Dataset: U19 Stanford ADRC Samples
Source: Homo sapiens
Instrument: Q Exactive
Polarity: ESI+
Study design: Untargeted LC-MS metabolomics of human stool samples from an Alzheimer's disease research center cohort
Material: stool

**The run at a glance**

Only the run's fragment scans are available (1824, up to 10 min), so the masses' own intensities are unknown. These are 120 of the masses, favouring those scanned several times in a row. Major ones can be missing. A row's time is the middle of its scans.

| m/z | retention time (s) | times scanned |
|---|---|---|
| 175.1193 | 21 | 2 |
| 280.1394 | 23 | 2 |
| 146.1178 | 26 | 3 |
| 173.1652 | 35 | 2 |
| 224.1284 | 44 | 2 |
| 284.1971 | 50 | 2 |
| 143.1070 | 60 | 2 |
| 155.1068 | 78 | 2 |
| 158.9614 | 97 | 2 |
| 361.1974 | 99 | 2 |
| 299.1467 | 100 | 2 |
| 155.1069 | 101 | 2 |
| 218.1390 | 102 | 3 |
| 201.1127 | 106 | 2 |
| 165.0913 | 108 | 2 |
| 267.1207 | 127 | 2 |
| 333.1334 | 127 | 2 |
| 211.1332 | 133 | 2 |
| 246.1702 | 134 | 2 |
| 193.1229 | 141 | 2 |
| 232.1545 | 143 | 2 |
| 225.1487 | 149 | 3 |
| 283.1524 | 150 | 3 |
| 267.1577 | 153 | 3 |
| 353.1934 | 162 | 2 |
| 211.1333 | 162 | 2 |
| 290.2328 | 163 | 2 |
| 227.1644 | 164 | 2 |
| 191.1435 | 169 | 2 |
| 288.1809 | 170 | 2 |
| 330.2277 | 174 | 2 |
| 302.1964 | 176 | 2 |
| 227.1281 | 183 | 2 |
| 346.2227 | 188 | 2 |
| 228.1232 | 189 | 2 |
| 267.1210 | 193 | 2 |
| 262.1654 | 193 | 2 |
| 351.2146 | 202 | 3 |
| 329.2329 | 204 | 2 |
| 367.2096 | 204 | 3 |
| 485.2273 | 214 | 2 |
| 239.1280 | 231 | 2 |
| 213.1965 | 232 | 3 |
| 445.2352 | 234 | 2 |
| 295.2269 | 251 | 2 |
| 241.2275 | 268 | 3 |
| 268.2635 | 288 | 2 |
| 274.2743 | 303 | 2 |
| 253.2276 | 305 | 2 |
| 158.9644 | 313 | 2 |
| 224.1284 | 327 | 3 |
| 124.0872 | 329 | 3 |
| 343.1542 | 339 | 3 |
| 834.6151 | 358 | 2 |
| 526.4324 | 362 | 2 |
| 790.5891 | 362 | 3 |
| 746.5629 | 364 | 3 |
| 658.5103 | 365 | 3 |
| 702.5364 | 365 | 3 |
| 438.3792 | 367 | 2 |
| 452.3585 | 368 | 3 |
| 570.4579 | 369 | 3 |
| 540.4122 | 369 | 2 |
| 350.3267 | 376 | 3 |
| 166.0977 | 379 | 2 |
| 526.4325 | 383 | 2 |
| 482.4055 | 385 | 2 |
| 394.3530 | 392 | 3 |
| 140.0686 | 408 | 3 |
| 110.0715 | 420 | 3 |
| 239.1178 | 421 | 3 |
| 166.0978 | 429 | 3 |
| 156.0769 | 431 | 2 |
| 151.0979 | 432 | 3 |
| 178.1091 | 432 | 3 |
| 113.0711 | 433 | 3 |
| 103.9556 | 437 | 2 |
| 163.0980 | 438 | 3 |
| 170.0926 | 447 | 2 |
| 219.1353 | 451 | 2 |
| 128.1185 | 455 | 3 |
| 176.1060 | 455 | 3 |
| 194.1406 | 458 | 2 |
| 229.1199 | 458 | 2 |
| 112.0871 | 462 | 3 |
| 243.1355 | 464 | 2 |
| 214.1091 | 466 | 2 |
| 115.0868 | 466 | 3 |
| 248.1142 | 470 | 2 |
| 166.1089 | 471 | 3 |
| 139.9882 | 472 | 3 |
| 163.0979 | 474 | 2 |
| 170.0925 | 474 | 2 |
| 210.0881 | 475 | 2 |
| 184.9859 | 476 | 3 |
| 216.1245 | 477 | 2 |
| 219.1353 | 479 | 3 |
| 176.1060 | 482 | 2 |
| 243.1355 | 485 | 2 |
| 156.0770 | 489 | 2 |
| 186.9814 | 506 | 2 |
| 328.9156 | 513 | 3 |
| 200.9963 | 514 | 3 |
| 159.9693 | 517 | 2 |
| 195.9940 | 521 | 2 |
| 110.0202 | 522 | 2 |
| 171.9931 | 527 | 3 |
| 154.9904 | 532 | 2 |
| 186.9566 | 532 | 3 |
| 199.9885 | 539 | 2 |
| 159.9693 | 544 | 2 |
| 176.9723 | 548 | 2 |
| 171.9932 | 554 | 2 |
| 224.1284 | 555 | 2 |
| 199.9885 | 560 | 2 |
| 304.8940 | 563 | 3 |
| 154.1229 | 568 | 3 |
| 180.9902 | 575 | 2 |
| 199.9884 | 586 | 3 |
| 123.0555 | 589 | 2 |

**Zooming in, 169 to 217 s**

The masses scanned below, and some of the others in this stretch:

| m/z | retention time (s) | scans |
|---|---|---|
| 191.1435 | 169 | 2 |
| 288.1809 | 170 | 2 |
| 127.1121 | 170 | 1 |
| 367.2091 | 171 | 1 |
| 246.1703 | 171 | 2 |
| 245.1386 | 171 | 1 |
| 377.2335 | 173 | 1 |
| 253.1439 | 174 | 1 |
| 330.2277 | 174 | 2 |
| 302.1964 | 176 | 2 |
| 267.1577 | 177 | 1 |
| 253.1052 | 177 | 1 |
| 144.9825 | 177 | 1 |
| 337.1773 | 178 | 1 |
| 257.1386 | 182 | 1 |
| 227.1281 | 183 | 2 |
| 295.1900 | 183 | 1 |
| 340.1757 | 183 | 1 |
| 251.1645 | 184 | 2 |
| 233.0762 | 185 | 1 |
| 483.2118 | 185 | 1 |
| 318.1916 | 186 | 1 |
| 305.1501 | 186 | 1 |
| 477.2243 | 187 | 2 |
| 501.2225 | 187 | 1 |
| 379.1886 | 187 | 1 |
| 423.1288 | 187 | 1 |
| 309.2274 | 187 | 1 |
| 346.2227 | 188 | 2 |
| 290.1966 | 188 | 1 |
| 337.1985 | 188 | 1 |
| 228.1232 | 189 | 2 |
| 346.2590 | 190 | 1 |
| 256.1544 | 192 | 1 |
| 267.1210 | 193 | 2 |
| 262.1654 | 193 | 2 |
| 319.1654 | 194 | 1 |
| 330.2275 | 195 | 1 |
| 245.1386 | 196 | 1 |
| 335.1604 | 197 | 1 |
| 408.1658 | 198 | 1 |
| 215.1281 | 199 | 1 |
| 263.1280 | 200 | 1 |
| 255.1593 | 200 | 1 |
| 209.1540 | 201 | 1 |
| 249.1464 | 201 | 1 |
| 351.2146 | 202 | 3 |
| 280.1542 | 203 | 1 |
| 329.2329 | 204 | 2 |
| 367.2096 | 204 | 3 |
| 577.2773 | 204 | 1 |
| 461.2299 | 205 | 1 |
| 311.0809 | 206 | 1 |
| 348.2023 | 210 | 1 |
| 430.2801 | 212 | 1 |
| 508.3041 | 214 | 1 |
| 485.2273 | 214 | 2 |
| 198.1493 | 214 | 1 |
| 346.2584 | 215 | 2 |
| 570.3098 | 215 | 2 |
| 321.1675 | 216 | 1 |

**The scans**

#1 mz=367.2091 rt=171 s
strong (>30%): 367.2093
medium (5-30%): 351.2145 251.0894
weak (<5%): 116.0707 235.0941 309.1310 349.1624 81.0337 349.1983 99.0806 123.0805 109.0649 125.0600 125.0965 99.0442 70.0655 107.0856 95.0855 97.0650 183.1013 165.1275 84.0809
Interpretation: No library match. No confident formula. Mass differences fit H2O to 349.1983. Low-mass fragments fit 165.1275 C11H17O+, 125.0965 C8H13O+, 125.0600 C7H9O2+, 123.0805 C8H11O+, 116.0707 C5H10NO2+, 109.0649 C7H9O+, 107.0856 C8H11+, 99.0806 C6H11O+, 99.0442 C5H7O2+, 97.0650 C6H9O+, 95.0855 C7H11+, 84.0809 C5H10N+, 81.0337 C5H5O+, 70.0655 C4H8N+. Possible markers: 84.0809 (lysine or pipecolate immonium), 70.0655 (proline immonium).

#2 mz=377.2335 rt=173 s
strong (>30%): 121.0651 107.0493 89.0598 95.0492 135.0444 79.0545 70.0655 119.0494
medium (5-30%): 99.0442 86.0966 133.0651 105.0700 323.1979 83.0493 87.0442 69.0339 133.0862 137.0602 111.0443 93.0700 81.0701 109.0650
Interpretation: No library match. No confident formula. Low-mass fragments fit 137.0602 C8H9O2+, 133.0862 C6H13O3+, 121.0651 C8H9O+, 111.0443 C6H7O2+, 109.0650 C7H9O+, 107.0493 C7H7O+, 105.0700 C8H9+, 99.0442 C5H7O2+, 95.0492 C6H7O+, 93.0700 C7H9+, 89.0598 C4H9O2+, 87.0442 C4H7O2+, 86.0966 C5H12N+, 83.0493 C5H7O+, 81.0701 C6H9+, 79.0545 C6H7+, 70.0655 C4H8N+, 69.0339 C4H5O+. Possible markers: 133.0862 (polyethylene glycol unit), 89.0598 (polyethylene glycol unit), 86.0966 (leucine or isoleucine immonium).

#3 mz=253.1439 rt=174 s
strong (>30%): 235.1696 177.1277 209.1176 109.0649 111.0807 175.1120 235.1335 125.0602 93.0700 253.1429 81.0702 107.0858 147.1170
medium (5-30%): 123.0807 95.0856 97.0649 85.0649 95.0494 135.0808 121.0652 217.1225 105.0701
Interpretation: Tentative composition C14H21O4+.
Peak assignments: 253.1429 = C14H21O4+ (precursor); 235.1335 = C14H19O3+ (H2O lost); 217.1225 = C14H17O2+ (2 H2O lost); 209.1176 = C12H17O3+ (C2H4O lost); 177.1277 = C12H17O+ (C2H4O3 lost); 175.1120 = C12H15O+ (C2H6O3 lost); 147.1170 = C11H15+ (C3H6O4 lost); 135.0808 = C9H11O+ (C5H10O3 lost); 125.0602 = C7H9O2+ (C7H12O2 lost); 123.0807 = C8H11O+ (C6H10O3 lost); 121.0652 = C8H9O+ (C6H12O3 lost); 111.0807 = C7H11O+ (C7H10O3 lost); 109.0649 = C7H9O+ (C7H12O3 lost); 107.0858 = C8H11+ (C6H10O4 lost); 105.0701 = C8H9+ (C6H12O4 lost); 97.0649 = C6H9O+ (C8H12O3 lost); 95.0856 = C7H11+ (C7H10O4 lost); 95.0494 = C6H7O+ (C8H14O3 lost); 93.0700 = C7H9+ (C7H12O4 lost); 85.0649 = C5H9O+ (C9H12O3 lost); 81.0702 = C6H9+ (C8H12O4 lost)

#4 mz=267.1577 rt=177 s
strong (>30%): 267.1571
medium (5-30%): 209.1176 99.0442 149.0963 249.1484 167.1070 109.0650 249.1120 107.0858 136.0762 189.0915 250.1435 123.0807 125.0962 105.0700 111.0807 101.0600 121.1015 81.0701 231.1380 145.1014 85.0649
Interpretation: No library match. No confident formula. Mass differences fit H2O to 249.1484. Low-mass fragments fit 167.1070 C10H15O2+, 149.0963 C10H13O+, 145.1014 C11H13+, 125.0962 C8H13O+, 123.0807 C8H11O+, 121.1015 C9H13+, 111.0807 C7H11O+, 109.0650 C7H9O+, 107.0858 C8H11+, 105.0700 C8H9+, 101.0600 C5H9O2+, 99.0442 C5H7O2+, 85.0649 C5H9O+, 81.0701 C6H9+.

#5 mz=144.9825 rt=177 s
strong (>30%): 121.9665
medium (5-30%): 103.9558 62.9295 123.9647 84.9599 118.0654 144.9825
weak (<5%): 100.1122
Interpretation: Reads as inorganic or metal-containing ion.

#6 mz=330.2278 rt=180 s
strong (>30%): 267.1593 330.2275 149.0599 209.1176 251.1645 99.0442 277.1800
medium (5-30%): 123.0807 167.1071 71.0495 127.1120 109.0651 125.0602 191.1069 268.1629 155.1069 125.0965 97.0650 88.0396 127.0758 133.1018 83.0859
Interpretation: Tentative composition C17H32NO5+.
Peak assignments: 330.2275 = C17H32NO5+ (precursor); 277.1800 = C17H25O3+ (2 H2O + NH3 lost); 267.1593 = C15H23O4+; 251.1645 = C15H23O3+; 167.1071 = C10H15O2+ (C7H17NO3 lost); 155.1069 = C9H15O2+ (C8H17NO3 lost); 149.0599 = C9H9O2+; 133.1018 = C10H13+; 127.1120 = C8H15O+; 127.0758 = C7H11O2+; 125.0965 = C8H13O+; 125.0602 = C7H9O2+; 123.0807 = C8H11O+; 109.0651 = C7H9O+; 99.0442 = C5H7O2+; 97.0650 = C6H9O+; 83.0859 = C6H11+; 71.0495 = C4H7O+

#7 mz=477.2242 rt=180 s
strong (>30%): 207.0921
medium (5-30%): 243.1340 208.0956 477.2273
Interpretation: Tentative composition C25H29N6O4+.
Peak assignments: 477.2273 = C25H29N6O4+ (precursor); 243.1340 = C11H19N2O4+; 207.0921 = C14H11N2+

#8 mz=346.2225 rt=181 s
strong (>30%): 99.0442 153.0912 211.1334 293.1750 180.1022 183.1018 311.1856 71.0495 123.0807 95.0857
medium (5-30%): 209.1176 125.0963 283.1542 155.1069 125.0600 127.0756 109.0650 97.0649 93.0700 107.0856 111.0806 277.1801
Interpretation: Tentative composition C17H32NO6+.
Peak assignments: 311.1856 = C17H27O5+ (H2O + NH3 lost); 293.1750 = C17H25O4+ (2 H2O + NH3 lost); 283.1542 = C15H23O5+; 211.1334 = C12H19O3+ (C5H13NO3 lost); 183.1018 = C10H15O3+ (C7H17NO3 lost); 180.1022 = C10H14NO2+; 155.1069 = C9H15O2+ (C8H17NO4 lost); 153.0912 = C9H13O2+ (C8H19NO4 lost); 127.0756 = C7H11O2+; 125.0963 = C8H13O+; 125.0600 = C7H9O2+; 123.0807 = C8H11O+; 111.0806 = C7H11O+; 109.0650 = C7H9O+; 107.0856 = C8H11+; 99.0442 = C5H7O2+; 97.0649 = C6H9O+; 95.0857 = C7H11+; 93.0700 = C7H9+; 71.0495 = C4H7O+

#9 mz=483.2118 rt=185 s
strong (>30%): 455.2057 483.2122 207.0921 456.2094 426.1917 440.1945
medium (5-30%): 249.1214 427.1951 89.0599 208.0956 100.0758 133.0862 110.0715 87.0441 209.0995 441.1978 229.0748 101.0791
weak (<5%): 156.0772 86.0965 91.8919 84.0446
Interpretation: Tentative composition C25H28N6NaO3+. This ion alone may not settle the call.

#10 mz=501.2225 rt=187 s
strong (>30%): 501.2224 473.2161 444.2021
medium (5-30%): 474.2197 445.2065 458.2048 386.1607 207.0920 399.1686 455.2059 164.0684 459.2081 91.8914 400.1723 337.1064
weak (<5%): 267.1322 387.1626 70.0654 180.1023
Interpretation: Ion C25H30N6NaO4+, likely [M+Na]+ of C25H30N6O4; structure open.

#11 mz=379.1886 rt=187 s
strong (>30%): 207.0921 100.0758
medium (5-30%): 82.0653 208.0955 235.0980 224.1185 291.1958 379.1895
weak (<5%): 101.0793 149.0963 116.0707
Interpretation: Tentative composition C20H23N6O2+.
Structure candidates for C20H22N6O2 [M+H]+, most likely first: NC1(C(=O)NCc2ccc(-c3ccccc3-c3nn[nH]n3)cc2)CCC(O)C1 (in silico) (13%); something else (87%)
Peak assignments: 379.1895 = C20H23N6O2+ (precursor); 235.0980 = C14H11N4+ (C6H12N2O2 lost); 224.1185 = C14H14N3+ (C6H9N3O2 lost); 207.0921 = C14H11N2+ (C6H12N4O2 lost); 149.0963 = C10H13O+; 116.0707 = C5H10NO2+; 100.0758 = C5H10NO+; 82.0653 = C5H8N+

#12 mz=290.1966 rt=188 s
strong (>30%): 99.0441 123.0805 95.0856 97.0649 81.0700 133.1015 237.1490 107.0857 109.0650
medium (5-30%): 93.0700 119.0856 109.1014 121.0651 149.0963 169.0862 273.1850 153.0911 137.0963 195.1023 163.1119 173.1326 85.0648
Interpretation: Ion C14H28NO5+, likely [M+NH4]+ of C14H24O5; structure open.
Peak assignments: 237.1490 = C14H21O3+ (2 H2O + NH3 lost); 195.1023 = C11H15O3+; 173.1326 = C13H17+; 163.1119 = C11H15O+; 153.0911 = C9H13O2+; 149.0963 = C10H13O+; 137.0963 = C9H13O+; 133.1015 = C10H13+; 123.0805 = C8H11O+; 121.0651 = C8H9O+; 119.0856 = C9H11+; 109.1014 = C8H13+ (C6H15NO5 lost); 109.0650 = C7H9O+; 107.0857 = C8H11+; 99.0441 = C5H7O2+ (C9H21NO3 lost); 97.0649 = C6H9O+ (C8H19NO4 lost); 95.0856 = C7H11+ (C7H17NO5 lost); 93.0700 = C7H9+; 85.0648 = C5H9O+; 81.0700 = C6H9+

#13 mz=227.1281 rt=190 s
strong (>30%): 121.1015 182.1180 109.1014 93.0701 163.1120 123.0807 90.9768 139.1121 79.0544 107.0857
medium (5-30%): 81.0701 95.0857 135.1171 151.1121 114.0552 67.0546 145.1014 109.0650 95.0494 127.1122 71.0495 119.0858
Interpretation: Ion C12H19O4+, likely [M+H]+ of C12H18O4; structure open.
Peak assignments: 163.1120 = C11H15O+ (CH2O2 + H2O lost); 151.1121 = C10H15O+ (C2H4O3 lost); 145.1014 = C11H13+; 139.1121 = C9H15O+ (C3H4O3 lost); 135.1171 = C10H15+ (C2H4O4 lost); 127.1122 = C8H15O+ (C4H4O3 lost); 123.0807 = C8H11O+ (C4H8O3 lost); 121.1015 = C9H13+ (C3H6O4 lost); 119.0858 = C9H11+ (C3H8O4 lost); 109.1014 = C8H13+ (C4H6O4 lost); 109.0650 = C7H9O+ (C5H10O3 lost); 107.0857 = C8H11+ (C4H8O4 lost); 95.0857 = C7H11+ (C5H8O4 lost); 95.0494 = C6H7O+ (C6H12O3 lost); 93.0701 = C7H9+ (C5H10O4 lost); 81.0701 = C6H9+ (C6H10O4 lost); 79.0544 = C6H7+ (C6H12O4 lost); 71.0495 = C4H7O+ (C8H12O3 lost); 67.0546 = C5H7+ (C7H12O4 lost)

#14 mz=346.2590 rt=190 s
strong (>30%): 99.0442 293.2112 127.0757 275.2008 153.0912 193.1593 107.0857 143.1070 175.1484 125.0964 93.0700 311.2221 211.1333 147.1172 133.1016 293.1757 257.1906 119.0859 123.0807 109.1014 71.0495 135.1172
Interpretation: Ion C18H36NO5+, likely [M+NH4]+ of C18H32O5; structure open.
Peak assignments: 311.2221 = C18H31O4+ (H2O + NH3 lost); 293.2112 = C18H29O3+ (2 H2O + NH3 lost); 275.2008 = C18H27O2+; 257.1906 = C18H25O+; 175.1484 = C13H19+; 153.0912 = C9H13O2+; 147.1172 = C11H15+; 143.1070 = C8H15O2+; 135.1172 = C10H15+; 133.1016 = C10H13+; 127.0757 = C7H11O2+; 125.0964 = C8H13O+; 123.0807 = C8H11O+; 119.0859 = C9H11+; 109.1014 = C8H13+; 107.0857 = C8H11+; 99.0442 = C5H7O2+; 93.0700 = C7H9+; 71.0495 = C4H7O+

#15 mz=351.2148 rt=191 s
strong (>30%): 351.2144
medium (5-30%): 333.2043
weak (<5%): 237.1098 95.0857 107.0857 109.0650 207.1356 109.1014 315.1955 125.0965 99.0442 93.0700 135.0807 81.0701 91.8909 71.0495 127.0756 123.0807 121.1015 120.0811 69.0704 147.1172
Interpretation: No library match. Ranked ion formulas (unconfirmed): C18H32NaO5+ 0.13. Mass differences fit H2O to 333.2043. Low-mass fragments fit 147.1172 C11H15+, 135.0807 C9H11O+, 127.0756 C7H11O2+, 125.0965 C8H13O+, 123.0807 C8H11O+, 121.1015 C9H13+, 120.0811 C8H10N+, 109.1014 C8H13+, 109.0650 C7H9O+, 107.0857 C8H11+, 99.0442 C5H7O2+, 95.0857 C7H11+, 93.0700 C7H9+, 81.0701 C6H9+, 71.0495 C4H7O+, 69.0704 C5H9+.

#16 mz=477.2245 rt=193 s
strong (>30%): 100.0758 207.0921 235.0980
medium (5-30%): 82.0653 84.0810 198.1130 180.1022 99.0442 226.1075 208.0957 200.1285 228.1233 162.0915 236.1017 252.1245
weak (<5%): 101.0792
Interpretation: Tentative composition C25H29N6O4+.
Peak assignments: 252.1245 = C14H14N5+; 235.0980 = C14H11N4+; 228.1233 = C11H18NO4+; 226.1075 = C11H16NO4+; 207.0921 = C14H11N2+; 200.1285 = C10H18NO3+; 198.1130 = C10H16NO3+; 180.1022 = C10H14NO2+; 162.0915 = C10H12NO+; 100.0758 = C5H10NO+; 99.0442 = C5H7O2+; 84.0810 = C5H10N+; 82.0653 = C5H8N+

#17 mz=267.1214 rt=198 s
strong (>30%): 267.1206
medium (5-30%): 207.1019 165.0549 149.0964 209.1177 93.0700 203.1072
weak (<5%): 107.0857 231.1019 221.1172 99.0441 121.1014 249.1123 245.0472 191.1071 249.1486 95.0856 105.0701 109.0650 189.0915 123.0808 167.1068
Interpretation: Ion C12H20NaO5+, likely [M+Na]+ of C12H20O5; structure open. A better scan would help confirm this.
Peak assignments: 267.1206 = C12H20NaO5+ (precursor); 209.1177 = C12H17O3+; 207.1019 = C12H15O3+; 191.1071 = C12H15O2+; 189.0915 = C12H13O2+; 167.1068 = C10H15O2+ (C2H5NaO3 lost); 165.0549 = C9H9O3+; 149.0964 = C10H13O+; 123.0808 = C8H11O+ (C4H9NaO4 lost); 121.1014 = C9H13+ (C3H7NaO5 lost); 109.0650 = C7H9O+ (C5H11NaO4 lost); 107.0857 = C8H11+ (C4H9NaO5 lost); 105.0701 = C8H9+; 99.0441 = C5H7O2+ (C7H13NaO3 lost); 95.0856 = C7H11+ (C5H9NaO5 lost); 93.0700 = C7H9+ (C5H11NaO5 lost)

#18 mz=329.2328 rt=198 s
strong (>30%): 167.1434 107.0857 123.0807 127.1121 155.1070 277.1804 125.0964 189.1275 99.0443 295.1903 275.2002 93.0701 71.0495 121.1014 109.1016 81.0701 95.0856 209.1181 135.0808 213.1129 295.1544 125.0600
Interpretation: Ion C18H33O5+, likely [M+H]+ of C18H32O5; structure open.
Peak assignments: 295.1903 = C17H27O4+; 277.1804 = C17H25O3+; 275.2002 = C18H27O2+ (3 H2O lost); 213.1129 = C11H17O4+ (C7H16O lost); 167.1434 = C11H19O+ (C7H14O4 lost); 155.1070 = C9H15O2+ (C9H18O3 lost); 135.0808 = C9H11O+; 127.1121 = C8H15O+; 125.0964 = C8H13O+; 125.0600 = C7H9O2+; 123.0807 = C8H11O+; 121.1014 = C9H13+; 109.1016 = C8H13+; 107.0857 = C8H11+; 99.0443 = C5H7O2+; 95.0856 = C7H11+; 93.0701 = C7H9+; 81.0701 = C6H9+; 71.0495 = C4H7O+

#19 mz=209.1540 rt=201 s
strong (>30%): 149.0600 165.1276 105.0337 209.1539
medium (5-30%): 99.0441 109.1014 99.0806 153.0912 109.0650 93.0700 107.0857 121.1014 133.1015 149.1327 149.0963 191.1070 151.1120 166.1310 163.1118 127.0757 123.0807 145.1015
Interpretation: Ion C13H21O2+, likely [M+H]+ of C13H20O2; structure open.
Peak assignments: 209.1539 = C13H21O2+ (precursor); 165.1276 = C11H17O+ (C2H4O lost); 163.1118 = C11H15O+ (C2H6O lost); 153.0912 = C9H13O2+ (C4H8 lost); 151.1120 = C10H15O+ (C3H6O lost); 149.1327 = C11H17+ (C2H4O2 lost); 149.0963 = C10H13O+ (C3H8O lost); 145.1015 = C11H13+; 133.1015 = C10H13+ (C3H8O2 lost); 127.0757 = C7H11O2+ (C6H10 lost); 123.0807 = C8H11O+ (C5H10O lost); 121.1014 = C9H13+ (C4H8O2 lost); 109.1014 = C8H13+ (C5H8O2 lost); 109.0650 = C7H9O+ (C6H12O lost); 107.0857 = C8H11+ (C5H10O2 lost); 105.0337 = C7H5O+; 99.0806 = C6H11O+ (C7H10O lost); 99.0441 = C5H7O2+ (C8H14 lost); 93.0700 = C7H9+ (C6H12O2 lost)

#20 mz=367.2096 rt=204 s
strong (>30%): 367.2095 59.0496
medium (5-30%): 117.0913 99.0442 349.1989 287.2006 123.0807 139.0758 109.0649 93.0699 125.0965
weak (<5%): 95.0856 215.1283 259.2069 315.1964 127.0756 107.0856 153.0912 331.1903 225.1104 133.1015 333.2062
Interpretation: Tentative composition C18H32NaO6+. A better scan would help confirm this.
Peak assignments: 367.2095 = C18H32NaO6+ (precursor); 349.1989 = C18H30NaO5+ (H2O lost); 225.1104 = C10H18NaO4+ (C8H14O2 lost); 215.1283 = C11H19O4+ (C7H13NaO2 lost); 153.0912 = C9H13O2+; 139.0758 = C8H11O2+; 133.1015 = C10H13+; 127.0756 = C7H11O2+; 125.0965 = C8H13O+; 123.0807 = C8H11O+; 117.0913 = C6H13O2+; 109.0649 = C7H9O+; 107.0856 = C8H11+; 99.0442 = C5H7O2+; 95.0856 = C7H11+; 93.0699 = C7H9+; 59.0496 = C3H7O+

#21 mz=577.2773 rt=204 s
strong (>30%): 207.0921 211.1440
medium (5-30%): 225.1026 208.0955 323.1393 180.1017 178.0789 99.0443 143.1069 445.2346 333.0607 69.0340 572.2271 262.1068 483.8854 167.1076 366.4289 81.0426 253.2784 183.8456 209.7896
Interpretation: Ion C30H37N6O6+, likely [M+H]+ of C30H36N6O6; structure open.
Peak assignments: 323.1393 = C19H19N2O3+; 225.1026 = C14H13N2O+; 211.1440 = C11H19N2O2+; 207.0921 = C14H11N2+; 180.1017 = C10H14NO2+; 167.1076 = C10H15O2+; 143.1069 = C8H15O2+; 99.0443 = C5H7O2+; 69.0340 = C4H5O+

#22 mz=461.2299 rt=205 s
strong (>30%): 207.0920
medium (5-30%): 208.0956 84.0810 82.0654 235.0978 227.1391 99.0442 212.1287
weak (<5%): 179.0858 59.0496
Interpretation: Tentative composition C25H29N6O3+.
Peak assignments: 235.0978 = C14H11N4+; 227.1391 = C11H19N2O3+; 212.1287 = C11H18NO3+; 207.0920 = C14H11N2+; 179.0858 = C14H11+; 99.0442 = C5H7O2+; 84.0810 = C5H10N+; 82.0654 = C5H8N+; 59.0496 = C3H7O+

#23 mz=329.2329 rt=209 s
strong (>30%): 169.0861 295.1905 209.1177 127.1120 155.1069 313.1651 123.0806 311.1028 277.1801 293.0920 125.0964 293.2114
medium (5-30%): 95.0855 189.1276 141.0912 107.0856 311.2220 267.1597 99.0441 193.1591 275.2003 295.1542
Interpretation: Tentative composition C18H33O5+.
Peak assignments: 311.2220 = C18H31O4+ (H2O lost); 295.1905 = C17H27O4+; 293.2114 = C18H29O3+ (2 H2O lost); 277.1801 = C17H25O3+; 275.2003 = C18H27O2+ (3 H2O lost); 267.1597 = C15H23O4+; 193.1591 = C13H21O+ (C5H12O4 lost); 169.0861 = C9H13O3+ (C9H20O2 lost); 155.1069 = C9H15O2+ (C9H18O3 lost); 141.0912 = C8H13O2+ (C10H20O3 lost); 127.1120 = C8H15O+; 125.0964 = C8H13O+; 123.0806 = C8H11O+; 107.0856 = C8H11+; 99.0441 = C5H7O2+; 95.0855 = C7H11+

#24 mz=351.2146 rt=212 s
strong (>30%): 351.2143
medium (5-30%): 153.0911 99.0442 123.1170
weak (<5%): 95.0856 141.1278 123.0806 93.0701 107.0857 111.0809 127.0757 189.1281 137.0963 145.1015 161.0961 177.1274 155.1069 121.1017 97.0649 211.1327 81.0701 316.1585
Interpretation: This mass peaks at the same time as that of scan 18, and together they fit one molecule, C18H32O5, as [M+H]+ there and [M+Na]+ here. That would make the ion C18H32NaO5+.
Peak assignments: 351.2143 = C18H32NaO5+ (precursor); 211.1327 = C12H19O3+ (C6H13NaO2 lost); 189.1281 = C13H17O+; 177.1274 = C12H17O+; 161.0961 = C11H13O+; 155.1069 = C9H15O2+ (C9H17NaO3 lost); 153.0911 = C9H13O2+ (C9H19NaO3 lost); 145.1015 = C11H13+; 141.1278 = C9H17O+; 137.0963 = C9H13O+; 127.0757 = C7H11O2+; 123.1170 = C9H15+; 123.0806 = C8H11O+; 121.1017 = C9H13+; 111.0809 = C7H11O+; 107.0857 = C8H11+; 99.0442 = C5H7O2+; 97.0649 = C6H9O+; 95.0856 = C7H11+; 93.0701 = C7H9+; 81.0701 = C6H9+

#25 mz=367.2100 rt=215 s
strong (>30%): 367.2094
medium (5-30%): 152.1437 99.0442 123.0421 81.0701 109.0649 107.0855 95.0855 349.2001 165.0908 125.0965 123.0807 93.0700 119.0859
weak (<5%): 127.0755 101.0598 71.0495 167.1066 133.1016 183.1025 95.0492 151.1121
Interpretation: Tentative composition C18H32NaO6+. A better scan would help confirm this.
Peak assignments: 367.2094 = C18H32NaO6+ (precursor); 349.2001 = C18H30NaO5+ (H2O lost); 183.1025 = C10H15O3+ (C8H17NaO3 lost); 167.1066 = C10H15O2+; 165.0908 = C10H13O2+; 151.1121 = C10H15O+; 133.1016 = C10H13+; 127.0755 = C7H11O2+; 125.0965 = C8H13O+; 123.0807 = C8H11O+; 123.0421 = C5H8NaO2+; 119.0859 = C9H11+; 109.0649 = C7H9O+; 107.0855 = C8H11+; 101.0598 = C5H9O2+; 99.0442 = C5H7O2+; 95.0855 = C7H11+; 95.0492 = C6H7O+; 93.0700 = C7H9+; 81.0701 = C6H9+; 71.0495 = C4H7O+

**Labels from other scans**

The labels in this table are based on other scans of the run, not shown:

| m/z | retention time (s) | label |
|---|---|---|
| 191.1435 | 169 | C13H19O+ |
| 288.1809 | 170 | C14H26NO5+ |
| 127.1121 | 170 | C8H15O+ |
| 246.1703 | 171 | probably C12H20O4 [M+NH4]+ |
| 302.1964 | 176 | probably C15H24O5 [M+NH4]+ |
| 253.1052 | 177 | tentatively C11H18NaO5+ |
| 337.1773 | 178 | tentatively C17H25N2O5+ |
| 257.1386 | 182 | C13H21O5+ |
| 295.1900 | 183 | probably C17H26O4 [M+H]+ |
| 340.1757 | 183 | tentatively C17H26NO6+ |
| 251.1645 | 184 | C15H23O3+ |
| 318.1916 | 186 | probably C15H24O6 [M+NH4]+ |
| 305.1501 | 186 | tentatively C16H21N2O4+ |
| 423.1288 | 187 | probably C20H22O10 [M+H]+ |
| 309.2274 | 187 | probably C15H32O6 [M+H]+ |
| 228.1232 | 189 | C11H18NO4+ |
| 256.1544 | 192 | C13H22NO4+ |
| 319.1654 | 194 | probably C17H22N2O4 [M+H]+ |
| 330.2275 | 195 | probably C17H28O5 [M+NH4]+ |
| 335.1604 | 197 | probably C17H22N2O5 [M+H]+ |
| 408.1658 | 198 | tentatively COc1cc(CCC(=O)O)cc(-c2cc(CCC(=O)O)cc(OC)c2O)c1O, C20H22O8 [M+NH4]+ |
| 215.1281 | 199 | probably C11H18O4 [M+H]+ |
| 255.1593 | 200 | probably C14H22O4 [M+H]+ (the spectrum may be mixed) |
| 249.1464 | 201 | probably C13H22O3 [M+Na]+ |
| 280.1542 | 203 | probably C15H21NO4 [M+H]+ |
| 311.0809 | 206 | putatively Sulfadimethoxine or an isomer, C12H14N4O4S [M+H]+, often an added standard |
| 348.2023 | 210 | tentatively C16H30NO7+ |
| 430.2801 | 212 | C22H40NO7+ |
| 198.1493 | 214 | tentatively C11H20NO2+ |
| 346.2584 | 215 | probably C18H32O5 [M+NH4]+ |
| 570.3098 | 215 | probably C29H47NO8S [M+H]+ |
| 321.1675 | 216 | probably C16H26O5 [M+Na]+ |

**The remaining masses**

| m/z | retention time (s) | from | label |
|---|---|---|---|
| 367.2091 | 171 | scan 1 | no label |
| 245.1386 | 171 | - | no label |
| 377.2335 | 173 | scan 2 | no label |
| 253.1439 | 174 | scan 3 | tentatively C14H21O4+ |
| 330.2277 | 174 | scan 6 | tentatively C17H32NO5+ |
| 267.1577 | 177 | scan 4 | no label |
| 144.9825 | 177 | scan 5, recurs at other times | probably an inorganic or metal-containing ion (perhaps background, or a peak's tail) |
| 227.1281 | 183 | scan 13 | probably C12H18O4 [M+H]+ |
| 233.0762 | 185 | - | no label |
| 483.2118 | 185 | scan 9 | tentatively C25H28N6NaO3+ |
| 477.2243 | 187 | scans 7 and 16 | tentatively C25H29N6O4+ |
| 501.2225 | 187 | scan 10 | probably C25H30N6O4 [M+Na]+ |
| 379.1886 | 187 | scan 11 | tentatively C20H23N6O2+ |
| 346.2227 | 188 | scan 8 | tentatively C17H32NO6+ |
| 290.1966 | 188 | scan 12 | probably C14H24O5 [M+NH4]+ |
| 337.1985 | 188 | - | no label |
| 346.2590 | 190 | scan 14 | probably C18H32O5 [M+NH4]+ |
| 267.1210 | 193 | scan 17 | probably C12H20O5 [M+Na]+ |
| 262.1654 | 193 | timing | probably [M+NH4]+ of the molecule that gives 267.1210 (C12H20O5) |
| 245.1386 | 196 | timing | probably [M+H]+ of the molecule that gives 267.1210 (C12H20O5) |
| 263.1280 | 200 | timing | probably [M+H-NH3]+ of the molecule that gives 280.1542 (C15H21NO4) |
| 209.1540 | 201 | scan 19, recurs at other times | probably C13H20O2 [M+H]+ (perhaps background, or a peak's tail) |
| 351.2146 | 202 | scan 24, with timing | probably [M+Na]+ of the molecule that gives 329.2329 (C18H32O5) |
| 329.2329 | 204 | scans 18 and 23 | probably C18H32O5 [M+H]+ |
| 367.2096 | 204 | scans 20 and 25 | tentatively C18H32NaO6+ |
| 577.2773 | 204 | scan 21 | probably C30H36N6O6 [M+H]+ |
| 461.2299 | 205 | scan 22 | tentatively C25H29N6O3+ |
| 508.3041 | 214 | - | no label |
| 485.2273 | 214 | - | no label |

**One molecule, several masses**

- At 193 s, 3 masses probably come from one molecule, C12H20O5: 267.1210 [M+Na]+, 245.1386 [M+H]+ and 262.1654 [M+NH4]+.
- At 203 s, 2 masses probably come from one molecule, C15H21NO4: 280.1542 [M+H]+ and 263.1280 [M+H-NH3]+.
- At 204 s, 2 masses probably come from one molecule, C18H32O5: 329.2329 [M+H]+ and 351.2146 [M+Na]+.